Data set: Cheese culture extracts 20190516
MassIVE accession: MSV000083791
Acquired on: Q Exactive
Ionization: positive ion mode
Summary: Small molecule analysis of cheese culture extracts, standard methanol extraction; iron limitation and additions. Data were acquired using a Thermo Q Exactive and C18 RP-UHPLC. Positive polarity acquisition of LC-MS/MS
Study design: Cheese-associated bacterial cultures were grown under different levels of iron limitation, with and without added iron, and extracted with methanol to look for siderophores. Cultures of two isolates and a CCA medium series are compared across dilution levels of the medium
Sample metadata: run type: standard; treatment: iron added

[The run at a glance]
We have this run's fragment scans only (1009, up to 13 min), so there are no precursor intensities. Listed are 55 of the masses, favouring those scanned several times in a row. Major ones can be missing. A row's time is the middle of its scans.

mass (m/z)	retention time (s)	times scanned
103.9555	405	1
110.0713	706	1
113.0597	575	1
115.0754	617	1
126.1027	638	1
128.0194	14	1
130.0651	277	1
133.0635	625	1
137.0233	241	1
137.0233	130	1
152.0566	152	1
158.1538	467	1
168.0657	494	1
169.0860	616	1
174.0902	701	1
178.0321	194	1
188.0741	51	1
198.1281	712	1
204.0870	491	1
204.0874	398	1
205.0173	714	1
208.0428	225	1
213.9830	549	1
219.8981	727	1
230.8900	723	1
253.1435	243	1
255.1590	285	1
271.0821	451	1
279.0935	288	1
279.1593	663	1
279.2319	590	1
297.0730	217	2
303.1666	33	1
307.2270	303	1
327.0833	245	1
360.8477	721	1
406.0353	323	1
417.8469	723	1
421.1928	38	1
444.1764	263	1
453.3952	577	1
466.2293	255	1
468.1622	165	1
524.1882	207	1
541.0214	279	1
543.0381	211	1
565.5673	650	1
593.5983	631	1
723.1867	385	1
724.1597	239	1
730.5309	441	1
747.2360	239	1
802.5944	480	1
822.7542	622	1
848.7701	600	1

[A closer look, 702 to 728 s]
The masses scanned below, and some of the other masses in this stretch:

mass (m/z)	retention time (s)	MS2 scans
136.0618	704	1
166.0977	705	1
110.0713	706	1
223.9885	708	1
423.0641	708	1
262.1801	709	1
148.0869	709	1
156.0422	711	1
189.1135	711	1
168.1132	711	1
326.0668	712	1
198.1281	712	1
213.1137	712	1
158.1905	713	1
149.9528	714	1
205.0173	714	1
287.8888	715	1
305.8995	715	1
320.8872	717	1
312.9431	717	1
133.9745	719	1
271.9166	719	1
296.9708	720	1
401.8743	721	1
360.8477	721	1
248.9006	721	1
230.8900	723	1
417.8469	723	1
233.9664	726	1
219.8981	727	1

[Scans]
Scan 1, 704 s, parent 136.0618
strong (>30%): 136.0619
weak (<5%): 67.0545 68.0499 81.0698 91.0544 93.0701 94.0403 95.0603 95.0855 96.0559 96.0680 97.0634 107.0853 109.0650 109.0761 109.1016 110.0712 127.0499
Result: Best ion formula, uncertain: C5H6N5+.

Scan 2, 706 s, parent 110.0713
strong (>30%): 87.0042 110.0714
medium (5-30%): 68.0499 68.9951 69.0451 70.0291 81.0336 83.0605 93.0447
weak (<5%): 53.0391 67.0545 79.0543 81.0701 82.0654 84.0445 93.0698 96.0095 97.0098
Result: Best ion formula, uncertain: C5H8N3+. This scan alone may not settle the call.

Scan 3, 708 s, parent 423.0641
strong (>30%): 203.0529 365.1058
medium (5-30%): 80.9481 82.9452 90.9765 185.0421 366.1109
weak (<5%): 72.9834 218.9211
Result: Reads as metal adduct ion. Confidence 0.55.

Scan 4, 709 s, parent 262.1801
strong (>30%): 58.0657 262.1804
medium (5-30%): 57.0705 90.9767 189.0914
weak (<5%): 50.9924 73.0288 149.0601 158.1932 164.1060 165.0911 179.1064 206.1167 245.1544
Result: Ion formula C16H24NO2+; adduct and structure open. Confidence 1.00.
Peak assignments: 262.1804 C16H24NO2+ precursor; 245.1544 C16H21O2+ loss of NH3; 189.0914 C12H13O2+ loss of C4H11N; 179.1064 C11H15O2+ loss of C5H9N; 165.0911 C10H13O2+ loss of C6H11N; 149.0601 C9H9O2+; 73.0288 C3H5O2+; 58.0657 C3H8N+; 57.0705 C4H9+

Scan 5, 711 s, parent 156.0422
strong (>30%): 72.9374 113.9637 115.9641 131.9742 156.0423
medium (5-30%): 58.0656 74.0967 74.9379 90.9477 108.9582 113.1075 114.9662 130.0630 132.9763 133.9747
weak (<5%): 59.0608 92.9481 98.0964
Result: Reads as inorganic or metal-containing ion. This scan alone may not settle the call. Confidence 0.78.

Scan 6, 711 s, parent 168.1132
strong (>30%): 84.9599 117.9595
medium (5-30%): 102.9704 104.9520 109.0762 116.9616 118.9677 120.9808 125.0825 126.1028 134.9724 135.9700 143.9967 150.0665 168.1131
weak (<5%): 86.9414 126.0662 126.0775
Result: Best ion formula, uncertain: C8H14N3O+. Some main peaks are unassigned, so the spectrum may be mixed.

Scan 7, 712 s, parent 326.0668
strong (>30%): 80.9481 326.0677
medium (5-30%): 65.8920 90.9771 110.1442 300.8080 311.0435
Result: Reads as inorganic or metal-containing ion. Confidence 0.65.

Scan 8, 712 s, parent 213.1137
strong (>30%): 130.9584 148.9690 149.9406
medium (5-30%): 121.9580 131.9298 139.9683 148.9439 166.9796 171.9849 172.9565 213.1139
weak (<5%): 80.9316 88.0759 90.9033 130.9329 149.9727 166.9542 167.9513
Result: Reads as inorganic or metal-containing ion. Confidence 0.80.

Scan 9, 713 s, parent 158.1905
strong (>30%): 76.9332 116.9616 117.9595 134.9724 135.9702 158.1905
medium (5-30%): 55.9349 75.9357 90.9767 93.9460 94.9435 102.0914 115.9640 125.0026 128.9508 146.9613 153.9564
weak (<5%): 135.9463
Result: Best ion formula, uncertain: C10H24N+. Some main peaks are unassigned, so the spectrum may be mixed.

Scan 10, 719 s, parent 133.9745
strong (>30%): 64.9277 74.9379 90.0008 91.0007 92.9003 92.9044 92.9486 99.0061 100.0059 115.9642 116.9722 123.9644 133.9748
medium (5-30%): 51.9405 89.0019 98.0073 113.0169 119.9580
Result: Reads as inorganic or metal-containing ion. Confidence 0.80.

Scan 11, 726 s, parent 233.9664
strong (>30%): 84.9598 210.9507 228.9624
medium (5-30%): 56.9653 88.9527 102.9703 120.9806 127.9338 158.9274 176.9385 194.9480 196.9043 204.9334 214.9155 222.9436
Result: Reads as inorganic or metal-containing ion. Confidence 0.80.

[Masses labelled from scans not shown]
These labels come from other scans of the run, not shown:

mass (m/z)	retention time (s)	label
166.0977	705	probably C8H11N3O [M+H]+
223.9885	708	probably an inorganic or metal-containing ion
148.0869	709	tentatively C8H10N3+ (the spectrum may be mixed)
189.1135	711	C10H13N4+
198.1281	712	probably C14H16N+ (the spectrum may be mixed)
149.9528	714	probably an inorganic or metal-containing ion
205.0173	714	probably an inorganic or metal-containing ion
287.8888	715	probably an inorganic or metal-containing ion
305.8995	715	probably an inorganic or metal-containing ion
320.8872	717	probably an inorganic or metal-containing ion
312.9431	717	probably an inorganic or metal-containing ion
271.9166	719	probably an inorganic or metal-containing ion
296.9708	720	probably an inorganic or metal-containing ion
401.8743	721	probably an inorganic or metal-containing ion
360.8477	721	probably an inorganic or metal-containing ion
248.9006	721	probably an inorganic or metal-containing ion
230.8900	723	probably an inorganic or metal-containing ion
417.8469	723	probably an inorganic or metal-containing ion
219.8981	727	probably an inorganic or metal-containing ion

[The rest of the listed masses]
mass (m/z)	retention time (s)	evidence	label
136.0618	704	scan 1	tentatively C5H6N5+
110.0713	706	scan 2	tentatively C5H8N3+
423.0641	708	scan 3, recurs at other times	probably a metal adduct ion (perhaps background, or a peak's tail)
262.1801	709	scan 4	C16H24NO2+
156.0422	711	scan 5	probably an inorganic or metal-containing ion
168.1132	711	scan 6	tentatively C8H14N3O+ (the spectrum may be mixed)
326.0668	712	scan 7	probably an inorganic or metal-containing ion
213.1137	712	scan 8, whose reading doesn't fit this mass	unlabelled
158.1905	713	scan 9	tentatively C10H24N+ (the spectrum may be mixed)
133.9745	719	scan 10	probably an inorganic or metal-containing ion
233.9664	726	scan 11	probably an inorganic or metal-containing ion